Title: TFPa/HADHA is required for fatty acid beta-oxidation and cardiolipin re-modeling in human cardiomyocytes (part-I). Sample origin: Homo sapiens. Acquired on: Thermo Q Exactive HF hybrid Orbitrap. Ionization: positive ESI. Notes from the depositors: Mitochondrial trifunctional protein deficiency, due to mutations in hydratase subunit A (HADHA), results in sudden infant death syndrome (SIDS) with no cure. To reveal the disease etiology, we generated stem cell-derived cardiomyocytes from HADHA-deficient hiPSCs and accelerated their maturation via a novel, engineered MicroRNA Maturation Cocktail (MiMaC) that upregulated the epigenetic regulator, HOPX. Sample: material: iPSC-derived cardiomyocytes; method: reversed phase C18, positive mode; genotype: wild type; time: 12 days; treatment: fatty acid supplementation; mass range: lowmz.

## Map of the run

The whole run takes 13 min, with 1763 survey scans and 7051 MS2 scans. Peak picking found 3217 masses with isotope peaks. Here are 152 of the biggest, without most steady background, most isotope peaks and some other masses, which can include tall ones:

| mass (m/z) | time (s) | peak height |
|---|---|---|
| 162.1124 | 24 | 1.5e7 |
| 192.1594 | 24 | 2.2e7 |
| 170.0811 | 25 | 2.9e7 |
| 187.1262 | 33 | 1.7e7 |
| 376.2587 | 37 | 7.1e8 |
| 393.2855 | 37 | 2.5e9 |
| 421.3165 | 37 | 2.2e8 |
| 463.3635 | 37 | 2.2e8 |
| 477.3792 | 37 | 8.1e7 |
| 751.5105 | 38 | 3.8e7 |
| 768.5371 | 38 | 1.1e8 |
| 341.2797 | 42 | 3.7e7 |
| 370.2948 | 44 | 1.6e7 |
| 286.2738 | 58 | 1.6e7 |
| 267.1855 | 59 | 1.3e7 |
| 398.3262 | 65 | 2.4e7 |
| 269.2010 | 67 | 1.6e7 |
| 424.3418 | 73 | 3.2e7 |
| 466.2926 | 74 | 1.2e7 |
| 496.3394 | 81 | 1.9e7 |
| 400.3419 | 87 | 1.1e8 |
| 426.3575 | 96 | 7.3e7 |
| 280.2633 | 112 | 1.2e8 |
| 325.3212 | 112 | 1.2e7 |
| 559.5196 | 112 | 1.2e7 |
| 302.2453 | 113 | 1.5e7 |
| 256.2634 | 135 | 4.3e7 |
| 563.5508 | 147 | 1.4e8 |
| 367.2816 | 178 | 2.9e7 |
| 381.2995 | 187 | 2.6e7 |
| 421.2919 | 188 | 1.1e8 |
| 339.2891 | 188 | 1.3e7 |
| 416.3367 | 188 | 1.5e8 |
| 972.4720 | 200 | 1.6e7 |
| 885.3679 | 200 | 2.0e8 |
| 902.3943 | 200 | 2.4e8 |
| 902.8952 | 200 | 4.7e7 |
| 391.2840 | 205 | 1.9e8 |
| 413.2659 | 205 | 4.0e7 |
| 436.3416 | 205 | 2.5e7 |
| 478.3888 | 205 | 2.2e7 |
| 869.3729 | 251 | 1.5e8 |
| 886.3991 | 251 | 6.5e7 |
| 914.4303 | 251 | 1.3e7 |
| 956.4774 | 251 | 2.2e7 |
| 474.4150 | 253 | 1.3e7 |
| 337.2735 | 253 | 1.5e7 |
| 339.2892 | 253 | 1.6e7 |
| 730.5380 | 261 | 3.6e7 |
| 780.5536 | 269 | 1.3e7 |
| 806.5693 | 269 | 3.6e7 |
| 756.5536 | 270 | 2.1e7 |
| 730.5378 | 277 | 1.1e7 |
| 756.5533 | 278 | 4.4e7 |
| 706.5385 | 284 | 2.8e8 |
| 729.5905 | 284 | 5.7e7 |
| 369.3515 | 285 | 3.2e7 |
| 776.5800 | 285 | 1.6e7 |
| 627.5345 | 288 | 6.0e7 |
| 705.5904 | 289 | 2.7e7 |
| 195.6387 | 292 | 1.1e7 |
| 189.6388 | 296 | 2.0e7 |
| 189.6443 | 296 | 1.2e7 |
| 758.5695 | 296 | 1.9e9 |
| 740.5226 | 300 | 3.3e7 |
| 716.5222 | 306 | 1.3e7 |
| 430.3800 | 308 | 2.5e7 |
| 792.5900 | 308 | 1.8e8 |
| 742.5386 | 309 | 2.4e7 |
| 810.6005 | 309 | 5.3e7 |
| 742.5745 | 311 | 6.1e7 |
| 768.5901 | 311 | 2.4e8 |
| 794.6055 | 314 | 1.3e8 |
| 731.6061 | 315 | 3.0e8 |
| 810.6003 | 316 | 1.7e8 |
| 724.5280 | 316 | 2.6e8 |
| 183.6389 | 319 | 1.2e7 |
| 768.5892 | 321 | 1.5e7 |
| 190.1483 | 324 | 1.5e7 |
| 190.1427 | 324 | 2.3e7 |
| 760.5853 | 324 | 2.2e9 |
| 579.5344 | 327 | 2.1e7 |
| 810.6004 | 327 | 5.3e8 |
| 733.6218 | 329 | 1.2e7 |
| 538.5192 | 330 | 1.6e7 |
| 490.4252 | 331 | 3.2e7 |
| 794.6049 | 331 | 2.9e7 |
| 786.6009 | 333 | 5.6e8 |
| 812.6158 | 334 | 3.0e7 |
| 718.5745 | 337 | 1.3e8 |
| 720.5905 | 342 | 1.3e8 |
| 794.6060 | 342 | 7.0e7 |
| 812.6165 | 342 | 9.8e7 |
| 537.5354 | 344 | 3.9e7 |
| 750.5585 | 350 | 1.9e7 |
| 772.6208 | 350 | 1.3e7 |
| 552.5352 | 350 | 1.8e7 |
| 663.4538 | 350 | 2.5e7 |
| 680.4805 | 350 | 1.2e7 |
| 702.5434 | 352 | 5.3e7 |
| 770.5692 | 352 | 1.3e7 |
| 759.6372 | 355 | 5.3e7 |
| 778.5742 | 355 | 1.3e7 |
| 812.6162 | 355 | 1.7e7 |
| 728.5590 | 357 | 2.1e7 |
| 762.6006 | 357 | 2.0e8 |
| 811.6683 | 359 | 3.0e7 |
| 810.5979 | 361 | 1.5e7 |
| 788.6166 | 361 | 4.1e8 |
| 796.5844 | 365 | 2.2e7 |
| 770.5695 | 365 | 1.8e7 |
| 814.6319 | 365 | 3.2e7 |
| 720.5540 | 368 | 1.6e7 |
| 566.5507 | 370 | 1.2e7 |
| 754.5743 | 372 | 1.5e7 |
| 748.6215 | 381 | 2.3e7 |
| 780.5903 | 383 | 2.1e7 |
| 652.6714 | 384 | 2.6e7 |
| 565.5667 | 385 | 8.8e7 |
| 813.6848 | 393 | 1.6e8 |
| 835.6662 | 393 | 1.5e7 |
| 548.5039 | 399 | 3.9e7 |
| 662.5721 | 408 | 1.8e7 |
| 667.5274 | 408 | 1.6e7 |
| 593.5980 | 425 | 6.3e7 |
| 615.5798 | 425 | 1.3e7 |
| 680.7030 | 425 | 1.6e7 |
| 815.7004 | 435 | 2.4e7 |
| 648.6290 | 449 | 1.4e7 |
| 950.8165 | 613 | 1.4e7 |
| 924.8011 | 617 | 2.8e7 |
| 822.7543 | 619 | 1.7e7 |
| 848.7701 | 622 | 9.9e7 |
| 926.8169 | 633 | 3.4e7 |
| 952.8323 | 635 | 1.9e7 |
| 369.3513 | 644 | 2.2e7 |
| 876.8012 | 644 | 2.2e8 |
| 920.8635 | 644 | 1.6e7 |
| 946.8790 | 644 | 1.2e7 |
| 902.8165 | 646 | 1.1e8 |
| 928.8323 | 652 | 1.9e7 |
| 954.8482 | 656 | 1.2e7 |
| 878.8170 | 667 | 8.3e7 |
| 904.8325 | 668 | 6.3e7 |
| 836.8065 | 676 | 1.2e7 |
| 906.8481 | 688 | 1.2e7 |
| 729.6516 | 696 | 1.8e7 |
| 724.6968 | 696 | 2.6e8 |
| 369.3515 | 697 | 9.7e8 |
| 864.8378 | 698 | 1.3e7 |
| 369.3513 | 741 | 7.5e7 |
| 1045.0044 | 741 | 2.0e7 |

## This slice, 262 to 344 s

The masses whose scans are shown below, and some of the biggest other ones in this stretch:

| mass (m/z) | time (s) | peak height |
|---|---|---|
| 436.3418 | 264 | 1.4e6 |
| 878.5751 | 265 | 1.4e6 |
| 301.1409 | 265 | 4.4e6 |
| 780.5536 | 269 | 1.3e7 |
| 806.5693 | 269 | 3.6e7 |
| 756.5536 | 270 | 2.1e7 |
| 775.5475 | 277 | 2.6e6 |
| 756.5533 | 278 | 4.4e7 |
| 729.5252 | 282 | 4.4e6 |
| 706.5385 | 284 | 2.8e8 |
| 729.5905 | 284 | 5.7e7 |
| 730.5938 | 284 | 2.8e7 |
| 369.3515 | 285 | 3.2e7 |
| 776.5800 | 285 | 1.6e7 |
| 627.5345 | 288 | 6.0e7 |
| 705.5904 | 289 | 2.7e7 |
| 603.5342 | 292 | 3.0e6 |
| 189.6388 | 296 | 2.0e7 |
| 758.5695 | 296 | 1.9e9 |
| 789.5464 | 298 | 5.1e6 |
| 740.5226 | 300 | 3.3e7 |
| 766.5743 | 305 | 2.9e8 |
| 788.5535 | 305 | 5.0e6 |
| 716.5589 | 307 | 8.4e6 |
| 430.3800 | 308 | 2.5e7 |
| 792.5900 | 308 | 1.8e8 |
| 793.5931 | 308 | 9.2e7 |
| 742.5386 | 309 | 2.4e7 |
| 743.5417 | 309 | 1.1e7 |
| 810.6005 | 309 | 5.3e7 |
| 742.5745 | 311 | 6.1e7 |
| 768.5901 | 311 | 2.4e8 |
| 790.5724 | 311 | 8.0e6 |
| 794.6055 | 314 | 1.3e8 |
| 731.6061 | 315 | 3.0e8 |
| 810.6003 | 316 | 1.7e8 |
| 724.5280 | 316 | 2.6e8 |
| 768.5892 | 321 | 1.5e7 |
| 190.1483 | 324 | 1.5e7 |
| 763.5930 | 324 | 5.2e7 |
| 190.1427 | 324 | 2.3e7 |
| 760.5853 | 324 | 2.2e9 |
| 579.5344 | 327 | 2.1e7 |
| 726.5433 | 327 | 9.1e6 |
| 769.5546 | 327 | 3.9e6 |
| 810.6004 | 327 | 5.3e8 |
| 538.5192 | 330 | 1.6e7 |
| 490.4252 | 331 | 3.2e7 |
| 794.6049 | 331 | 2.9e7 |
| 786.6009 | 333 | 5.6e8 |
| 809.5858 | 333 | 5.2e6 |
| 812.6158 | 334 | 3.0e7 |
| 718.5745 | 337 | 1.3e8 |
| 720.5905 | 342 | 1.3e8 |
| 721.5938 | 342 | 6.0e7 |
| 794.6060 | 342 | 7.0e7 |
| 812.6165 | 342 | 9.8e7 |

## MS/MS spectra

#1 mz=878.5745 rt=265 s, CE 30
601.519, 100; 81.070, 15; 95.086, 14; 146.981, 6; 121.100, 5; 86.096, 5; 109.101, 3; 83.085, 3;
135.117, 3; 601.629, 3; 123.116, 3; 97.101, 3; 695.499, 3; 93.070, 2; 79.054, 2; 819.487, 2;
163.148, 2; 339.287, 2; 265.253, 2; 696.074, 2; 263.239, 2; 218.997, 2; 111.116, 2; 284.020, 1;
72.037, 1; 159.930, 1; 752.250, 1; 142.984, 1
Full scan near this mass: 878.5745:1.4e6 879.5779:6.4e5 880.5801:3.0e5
Ion C45H85NO13P+, likely [M+NH4]+ of C45H81O13P; structure open.
Peak formulas, by exact mass:
- 601.519 C39H69O4+
- 121.100 C9H13+
- 95.086 C7H11+
- 81.070 C6H9+

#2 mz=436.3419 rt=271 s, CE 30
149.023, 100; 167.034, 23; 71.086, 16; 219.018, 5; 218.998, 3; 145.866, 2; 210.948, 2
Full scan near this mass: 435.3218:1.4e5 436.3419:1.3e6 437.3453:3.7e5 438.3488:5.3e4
Ion C26H46NO4+, likely [M+NH4]+ of C26H42O4; structure open. Likely class: Benzene and substituted derivatives.
Peak formulas, by exact mass:
- 167.034 C8H7O4+
- 149.023 C8H5O3+
- 71.086 C5H11+
Ranked candidates for C26H42O4 [M+NH4]+:
- Dinonyl phthalate, CCCCCCCCCOC(=O)c1ccccc1C(=O)OCCCCCCCCC, p=0.11
- Octyl decyl phthalate, CCCCCCCCCCOC(=O)c1ccccc1C(=O)OCCCCCCCC, p=0.05
- 1-O-heptyl 2-O-undecyl benzene-1,2-dicarboxylate, CCCCCCCCCCCOC(=O)c1ccccc1C(=O)OCCCCCCC, p=0.04
- bis(2-ethylheptyl) benzene-1,2-dicarboxylate, CCCCCC(CC)COC(=O)c1ccccc1C(=O)OCC(CC)CCCCC, p=0.03
- not listed, p=0.77

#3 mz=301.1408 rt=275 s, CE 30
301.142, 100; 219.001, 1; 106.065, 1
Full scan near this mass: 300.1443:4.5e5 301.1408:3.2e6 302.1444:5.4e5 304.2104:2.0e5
Composition C16H22NaO4+; not identified further. This ion alone may not settle the call.

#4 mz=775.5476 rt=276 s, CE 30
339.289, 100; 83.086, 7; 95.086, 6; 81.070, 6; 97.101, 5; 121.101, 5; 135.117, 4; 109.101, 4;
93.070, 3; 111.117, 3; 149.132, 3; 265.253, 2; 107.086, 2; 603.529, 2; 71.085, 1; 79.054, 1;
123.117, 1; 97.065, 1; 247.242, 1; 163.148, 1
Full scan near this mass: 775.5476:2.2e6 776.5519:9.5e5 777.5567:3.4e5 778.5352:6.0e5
Ion C42H80O10P+, likely [M+H]+ of C42H79O10P; structure open.
Peak formulas, by exact mass:
- 339.289 C21H39O3+
- 135.117 C10H15+
- 121.101 C9H13+
- 97.101 C7H13+
- 95.086 C7H11+
- 83.086 C6H11+
- 81.070 C6H9+

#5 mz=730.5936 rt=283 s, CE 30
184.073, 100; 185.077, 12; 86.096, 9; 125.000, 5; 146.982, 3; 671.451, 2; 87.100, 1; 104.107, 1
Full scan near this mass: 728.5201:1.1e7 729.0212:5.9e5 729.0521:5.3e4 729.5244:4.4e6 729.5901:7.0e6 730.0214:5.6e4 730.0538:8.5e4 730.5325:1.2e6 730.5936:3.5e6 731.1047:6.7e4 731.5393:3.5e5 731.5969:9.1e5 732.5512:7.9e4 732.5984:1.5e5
Lipid SM 36:2;O2 (C41H81N2O6P, [M+H]+); chains and positions are not fixed. What was isolated is the M+1 isotope of that ion.

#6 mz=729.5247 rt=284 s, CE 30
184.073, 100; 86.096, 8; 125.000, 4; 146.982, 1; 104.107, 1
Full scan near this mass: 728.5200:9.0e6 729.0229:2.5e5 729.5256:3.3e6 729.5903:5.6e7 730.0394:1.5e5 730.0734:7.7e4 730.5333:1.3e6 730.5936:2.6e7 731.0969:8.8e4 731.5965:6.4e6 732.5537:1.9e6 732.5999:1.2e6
Ion formula probably C38H76NNaO8P+. Likely class: Glycerophospholipids. What was isolated is the M+1 isotope of that ion. The spectrum may be mixed.

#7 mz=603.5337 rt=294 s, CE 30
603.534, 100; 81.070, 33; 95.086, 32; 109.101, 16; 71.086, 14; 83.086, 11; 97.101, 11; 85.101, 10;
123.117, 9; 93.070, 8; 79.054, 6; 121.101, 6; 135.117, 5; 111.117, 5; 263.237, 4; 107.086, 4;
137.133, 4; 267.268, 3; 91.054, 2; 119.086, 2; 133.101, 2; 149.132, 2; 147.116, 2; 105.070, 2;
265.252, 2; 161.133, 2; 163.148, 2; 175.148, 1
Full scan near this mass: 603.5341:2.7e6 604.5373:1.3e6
Ion C39H71O4+, likely [M+H-H2O]+ of C39H72O5; structure open. Likely class: Glycerolipids.
Peak formulas, by exact mass:
- 603.534 C39H71O4+ precursor
- 267.268 C18H35O+
- 265.252 C18H33O+
- 263.237 C18H31O+
- 175.148 C13H19+
- 163.148 C12H19+
- 161.133 C12H17+
- 149.132 C11H17+
- 147.116 C11H15+
- 137.133 C10H17+
- 135.117 C10H15+
- 133.101 C10H13+
- 123.117 C9H15+
- 121.101 C9H13+
- 119.086 C9H11+
- 111.117 C8H15+
- 109.101 C8H13+
- 107.086 C8H11+
- 105.070 C8H9+
- 97.101 C7H13+
- 95.086 C7H11+
- 93.070 C7H9+
- 91.054 C7H7+
- 85.101 C6H13+
- 83.086 C6H11+
- 81.070 C6H9+
- 79.054 C6H7+
- 71.086 C5H11+

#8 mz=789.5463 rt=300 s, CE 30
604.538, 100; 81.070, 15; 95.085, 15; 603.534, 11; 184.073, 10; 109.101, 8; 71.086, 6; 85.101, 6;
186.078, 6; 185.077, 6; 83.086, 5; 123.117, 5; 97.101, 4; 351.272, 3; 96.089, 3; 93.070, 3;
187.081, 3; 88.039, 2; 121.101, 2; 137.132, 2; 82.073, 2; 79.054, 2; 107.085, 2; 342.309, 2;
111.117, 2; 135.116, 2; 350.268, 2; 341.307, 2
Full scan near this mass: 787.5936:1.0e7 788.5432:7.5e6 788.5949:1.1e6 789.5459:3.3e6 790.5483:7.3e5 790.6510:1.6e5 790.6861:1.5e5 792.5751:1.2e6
Composition C42H79NO10P+; not identified further. What was isolated is the M+1 isotope of that ion.

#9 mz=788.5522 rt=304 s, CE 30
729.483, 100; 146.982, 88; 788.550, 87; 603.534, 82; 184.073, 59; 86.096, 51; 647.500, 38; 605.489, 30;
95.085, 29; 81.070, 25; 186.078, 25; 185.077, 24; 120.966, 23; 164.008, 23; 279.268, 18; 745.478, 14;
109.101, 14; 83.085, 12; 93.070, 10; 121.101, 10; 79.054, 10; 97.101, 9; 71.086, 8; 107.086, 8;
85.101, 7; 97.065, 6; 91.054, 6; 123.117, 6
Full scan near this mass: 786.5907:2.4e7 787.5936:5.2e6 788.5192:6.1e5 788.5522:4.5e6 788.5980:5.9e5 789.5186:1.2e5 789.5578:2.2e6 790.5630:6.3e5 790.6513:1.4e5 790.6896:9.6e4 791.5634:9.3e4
Fragments with one fitting formula: 123.117 C9H15+, 121.101 C9H13+, 109.101 C8H13+, 107.086 C8H11+, 97.101 C7H13+, 97.065 C6H9O+, 95.085 C7H11+, 93.070 C7H9+, 91.054 C7H7+, 86.096 C5H12N+, 85.101 C6H13+, 83.085 C6H11+, 81.070 C6H9+, 79.054 C6H7+, 71.086 C5H11+.

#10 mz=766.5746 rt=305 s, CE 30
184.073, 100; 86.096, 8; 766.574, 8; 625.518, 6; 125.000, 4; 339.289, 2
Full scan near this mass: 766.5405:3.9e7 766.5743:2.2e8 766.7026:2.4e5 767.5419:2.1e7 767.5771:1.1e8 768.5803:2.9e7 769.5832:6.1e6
Level 3: PC O-36:5 | C44H80NO7P | [M+H]+. Sum composition; the individual chains are not resolved.
Peak formulas, by exact mass:
- 766.574 C44H81NO7P+ precursor
- 184.073 C5H15NO4P+
- 125.000 C2H6O4P+
- 86.096 C5H12N+

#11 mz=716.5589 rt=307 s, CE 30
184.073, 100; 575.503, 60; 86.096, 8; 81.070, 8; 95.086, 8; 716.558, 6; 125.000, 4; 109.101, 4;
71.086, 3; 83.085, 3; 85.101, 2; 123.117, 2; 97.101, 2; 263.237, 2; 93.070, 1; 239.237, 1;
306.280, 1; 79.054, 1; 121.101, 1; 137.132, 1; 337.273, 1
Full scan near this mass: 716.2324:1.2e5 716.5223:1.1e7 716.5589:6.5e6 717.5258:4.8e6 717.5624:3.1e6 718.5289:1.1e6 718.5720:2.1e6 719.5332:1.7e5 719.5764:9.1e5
Ion C40H79NO7P+, likely [M+H]+ of C40H78NO7P; structure open. Likely class: Glycerophospholipids. A better scan would help confirm this. The spectrum may be mixed.
Peak formulas, by exact mass:
- 716.558 C40H79NO7P+ precursor
- 575.503 C37H67O4+
- 184.073 C5H15NO4P+
- 125.000 C2H6O4P+
- 95.086 C7H11+
- 86.096 C5H12N+
- 81.070 C6H9+

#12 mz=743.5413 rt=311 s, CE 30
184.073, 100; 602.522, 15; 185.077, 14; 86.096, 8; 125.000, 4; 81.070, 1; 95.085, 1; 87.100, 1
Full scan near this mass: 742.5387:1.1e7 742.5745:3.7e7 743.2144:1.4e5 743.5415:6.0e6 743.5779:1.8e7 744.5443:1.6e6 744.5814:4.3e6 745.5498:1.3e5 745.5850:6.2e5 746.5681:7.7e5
Composition C41H77NO8P+; not identified further. Likely class: Glycerophospholipids. What was isolated is the M+1 isotope of that ion. The spectrum may be mixed.

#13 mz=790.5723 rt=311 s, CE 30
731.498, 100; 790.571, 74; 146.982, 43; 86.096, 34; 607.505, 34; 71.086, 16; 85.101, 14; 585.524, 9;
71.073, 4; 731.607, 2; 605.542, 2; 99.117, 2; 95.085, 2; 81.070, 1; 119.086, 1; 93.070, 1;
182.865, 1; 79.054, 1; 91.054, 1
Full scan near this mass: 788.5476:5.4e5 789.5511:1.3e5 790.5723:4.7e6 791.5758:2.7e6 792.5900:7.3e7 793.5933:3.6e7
Ion C44H82NNaO7P+, likely [M+Na]+ of C44H82NO7P; structure open. Likely class: Glycerophospholipids.
Peak formulas, by exact mass:
- 790.571 C44H82NNaO7P+ precursor
- 731.498 C41H73NaO7P+ (C3H9N lost)
- 585.524 C39H69O3+
- 146.982 C2H5NaO4P+
- 86.096 C5H12N+
- 85.101 C6H13+
- 71.086 C5H11+

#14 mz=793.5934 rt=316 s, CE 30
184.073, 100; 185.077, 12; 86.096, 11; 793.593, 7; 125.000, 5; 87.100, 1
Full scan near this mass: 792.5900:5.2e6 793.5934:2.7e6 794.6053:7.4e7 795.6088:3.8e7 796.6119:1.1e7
Likely the lipid PC O-38:6 (C46H82NO7P, [M+H]+). What was isolated is the M+1 isotope of that ion.

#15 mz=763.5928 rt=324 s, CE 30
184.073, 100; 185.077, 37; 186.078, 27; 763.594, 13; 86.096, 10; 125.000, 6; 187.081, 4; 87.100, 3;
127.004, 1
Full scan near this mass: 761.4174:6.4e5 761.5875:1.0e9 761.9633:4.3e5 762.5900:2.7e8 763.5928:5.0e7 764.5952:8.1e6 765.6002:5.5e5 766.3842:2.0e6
Ion formula probably C41H84N2O8P+.
Peak formulas, by exact mass:
- 763.594 C41H84N2O8P+ precursor
- 184.073 C5H15NO4P+
- 125.000 C2H6O4P+
- 86.096 C5H12N+

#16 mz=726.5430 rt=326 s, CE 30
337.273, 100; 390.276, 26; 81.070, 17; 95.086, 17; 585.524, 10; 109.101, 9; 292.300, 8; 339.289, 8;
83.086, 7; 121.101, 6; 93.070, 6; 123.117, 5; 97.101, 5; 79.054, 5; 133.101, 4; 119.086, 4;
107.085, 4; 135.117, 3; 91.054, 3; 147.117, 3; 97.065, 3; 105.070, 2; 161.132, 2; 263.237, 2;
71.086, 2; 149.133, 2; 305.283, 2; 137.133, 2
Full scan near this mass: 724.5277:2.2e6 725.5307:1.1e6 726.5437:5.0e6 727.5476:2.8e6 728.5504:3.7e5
Ion C41H77NO7P+, likely [M+H]+ of C41H76NO7P; structure open. Likely class: Glycerophospholipids.
Peak formulas, by exact mass:
- 585.524 C39H69O3+
- 390.276 C20H41NO4P+
- 339.289 C21H39O3+
- 337.273 C21H37O3+
- 292.300 C20H38N+
- 123.117 C9H15+
- 121.101 C9H13+
- 109.101 C8H13+
- 97.101 C7H13+
- 95.086 C7H11+
- 93.070 C7H9+
- 83.086 C6H11+
- 81.070 C6H9+
- 79.054 C6H7+

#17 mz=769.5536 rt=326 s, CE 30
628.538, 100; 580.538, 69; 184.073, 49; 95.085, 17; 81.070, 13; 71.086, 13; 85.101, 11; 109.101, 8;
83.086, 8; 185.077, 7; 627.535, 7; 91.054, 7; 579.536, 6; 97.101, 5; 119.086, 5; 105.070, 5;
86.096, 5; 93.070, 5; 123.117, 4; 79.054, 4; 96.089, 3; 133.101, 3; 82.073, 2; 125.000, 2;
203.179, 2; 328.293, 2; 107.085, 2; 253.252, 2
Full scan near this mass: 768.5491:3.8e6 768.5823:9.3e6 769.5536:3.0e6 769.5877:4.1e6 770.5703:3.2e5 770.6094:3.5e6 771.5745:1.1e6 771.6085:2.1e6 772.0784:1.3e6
Fragments with one fitting formula: 119.086 C9H11+, 109.101 C8H13+, 97.101 C7H13+, 95.085 C7H11+, 91.054 C7H7+, 85.101 C6H13+, 83.086 C6H11+, 81.070 C6H9+, 71.086 C5H11+. The spectrum may be mixed.

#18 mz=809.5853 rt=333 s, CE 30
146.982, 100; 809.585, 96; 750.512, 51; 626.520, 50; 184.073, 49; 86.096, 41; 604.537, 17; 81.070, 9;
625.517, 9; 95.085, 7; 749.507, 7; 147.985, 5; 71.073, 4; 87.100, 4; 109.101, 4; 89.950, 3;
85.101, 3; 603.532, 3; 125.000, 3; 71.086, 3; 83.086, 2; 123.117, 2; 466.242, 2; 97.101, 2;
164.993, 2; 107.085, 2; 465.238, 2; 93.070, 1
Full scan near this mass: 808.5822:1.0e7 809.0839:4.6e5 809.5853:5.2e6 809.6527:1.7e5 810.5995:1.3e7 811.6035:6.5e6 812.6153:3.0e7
A weak lead: PC 36:2, C44H84NO8P, [M+Na]+. What was isolated is the M+1 isotope of that ion.

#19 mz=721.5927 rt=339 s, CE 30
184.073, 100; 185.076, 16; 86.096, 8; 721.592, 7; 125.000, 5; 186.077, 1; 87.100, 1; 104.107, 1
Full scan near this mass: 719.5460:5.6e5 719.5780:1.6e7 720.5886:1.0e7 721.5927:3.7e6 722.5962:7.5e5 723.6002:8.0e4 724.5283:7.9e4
Composition C40H83NO7P+; not identified further. Likely class: Glycerophospholipids. What was isolated is the M+1 isotope of that ion.

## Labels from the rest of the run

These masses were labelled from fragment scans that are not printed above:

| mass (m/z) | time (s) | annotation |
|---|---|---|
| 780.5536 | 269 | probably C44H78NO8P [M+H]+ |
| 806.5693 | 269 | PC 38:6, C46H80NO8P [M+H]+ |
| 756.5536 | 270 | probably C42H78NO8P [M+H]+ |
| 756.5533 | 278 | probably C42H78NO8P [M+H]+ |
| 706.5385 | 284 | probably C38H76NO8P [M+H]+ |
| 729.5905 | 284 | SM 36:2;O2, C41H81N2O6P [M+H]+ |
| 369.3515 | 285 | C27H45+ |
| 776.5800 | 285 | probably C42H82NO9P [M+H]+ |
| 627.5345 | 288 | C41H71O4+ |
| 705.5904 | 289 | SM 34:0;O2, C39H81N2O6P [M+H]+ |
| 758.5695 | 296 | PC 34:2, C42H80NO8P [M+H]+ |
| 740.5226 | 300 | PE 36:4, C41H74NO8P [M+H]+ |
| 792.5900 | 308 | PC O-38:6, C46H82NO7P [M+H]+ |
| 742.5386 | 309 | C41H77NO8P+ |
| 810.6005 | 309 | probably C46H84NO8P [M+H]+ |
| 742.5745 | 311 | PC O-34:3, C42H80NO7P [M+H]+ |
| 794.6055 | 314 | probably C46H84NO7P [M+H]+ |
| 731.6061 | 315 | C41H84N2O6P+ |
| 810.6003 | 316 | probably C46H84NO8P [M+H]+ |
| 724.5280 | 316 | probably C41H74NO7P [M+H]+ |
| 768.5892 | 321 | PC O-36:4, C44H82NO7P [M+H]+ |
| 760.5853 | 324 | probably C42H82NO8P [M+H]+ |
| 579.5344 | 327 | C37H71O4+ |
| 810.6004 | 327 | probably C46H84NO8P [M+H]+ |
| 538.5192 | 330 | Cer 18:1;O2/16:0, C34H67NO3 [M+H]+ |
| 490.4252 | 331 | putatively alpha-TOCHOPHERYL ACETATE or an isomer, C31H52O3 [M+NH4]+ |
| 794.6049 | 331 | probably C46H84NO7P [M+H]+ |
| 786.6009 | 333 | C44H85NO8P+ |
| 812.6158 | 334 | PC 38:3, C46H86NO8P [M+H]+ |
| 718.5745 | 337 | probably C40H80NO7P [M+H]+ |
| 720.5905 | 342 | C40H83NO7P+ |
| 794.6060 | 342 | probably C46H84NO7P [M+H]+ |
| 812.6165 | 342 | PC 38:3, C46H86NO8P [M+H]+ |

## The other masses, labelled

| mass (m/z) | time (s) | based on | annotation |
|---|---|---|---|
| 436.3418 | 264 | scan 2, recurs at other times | probably C26H42O4 [M+NH4]+ (perhaps background, or a peak's tail) |
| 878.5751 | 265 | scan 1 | probably C45H81O13P [M+NH4]+ |
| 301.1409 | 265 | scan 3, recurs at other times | probably C16H22NaO4+ (perhaps background, or a peak's tail) |
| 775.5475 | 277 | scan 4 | probably C42H79O10P [M+H]+ |
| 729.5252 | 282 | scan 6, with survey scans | probably an isotope peak of 728.5201 |
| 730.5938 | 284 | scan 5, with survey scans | probably an isotope peak of 729.5905 |
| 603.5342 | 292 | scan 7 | probably C39H72O5 [M+H-H2O]+ |
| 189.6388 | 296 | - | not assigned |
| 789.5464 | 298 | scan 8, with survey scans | probably an isotope peak of 788.5428 |
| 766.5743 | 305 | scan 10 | PC O-36:5, C44H80NO7P [M+H]+ |
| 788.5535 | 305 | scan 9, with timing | probably [M+Na]+ of the molecule that gives 766.5743 (PC O-36:5) |
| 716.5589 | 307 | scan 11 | probably C40H78NO7P [M+H]+ (the spectrum may be mixed) |
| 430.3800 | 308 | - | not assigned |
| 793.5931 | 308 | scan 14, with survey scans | probably an isotope peak of 792.5900 |
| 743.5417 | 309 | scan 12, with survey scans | probably an isotope peak of 742.5386 |
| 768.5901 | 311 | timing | probably [M+H]+ of the molecule that gives 790.5724 (C44H82NO7P) |
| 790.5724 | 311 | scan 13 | probably C44H82NO7P [M+Na]+ |
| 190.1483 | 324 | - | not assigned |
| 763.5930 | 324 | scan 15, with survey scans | probably an isotope peak of 760.5853, and not the ion that its scan alone suggests |
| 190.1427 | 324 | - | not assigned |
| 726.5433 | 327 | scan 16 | probably C41H76NO7P [M+H]+ |
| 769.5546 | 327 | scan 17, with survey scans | probably an isotope peak of 768.5514 |
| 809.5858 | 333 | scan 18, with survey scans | probably an isotope peak of 808.5824 |
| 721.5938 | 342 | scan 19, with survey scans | probably an isotope peak of 720.5905 |

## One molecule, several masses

- At 305 s, 2 masses probably come from one molecule, PC O-36:5 (C44H80NO7P): 766.5743 [M+H]+ and 788.5535 [M+Na]+.
- At 311 s, 2 masses probably come from one molecule, C44H82NO7P: 790.5724 [M+Na]+ and 768.5901 [M+H]+.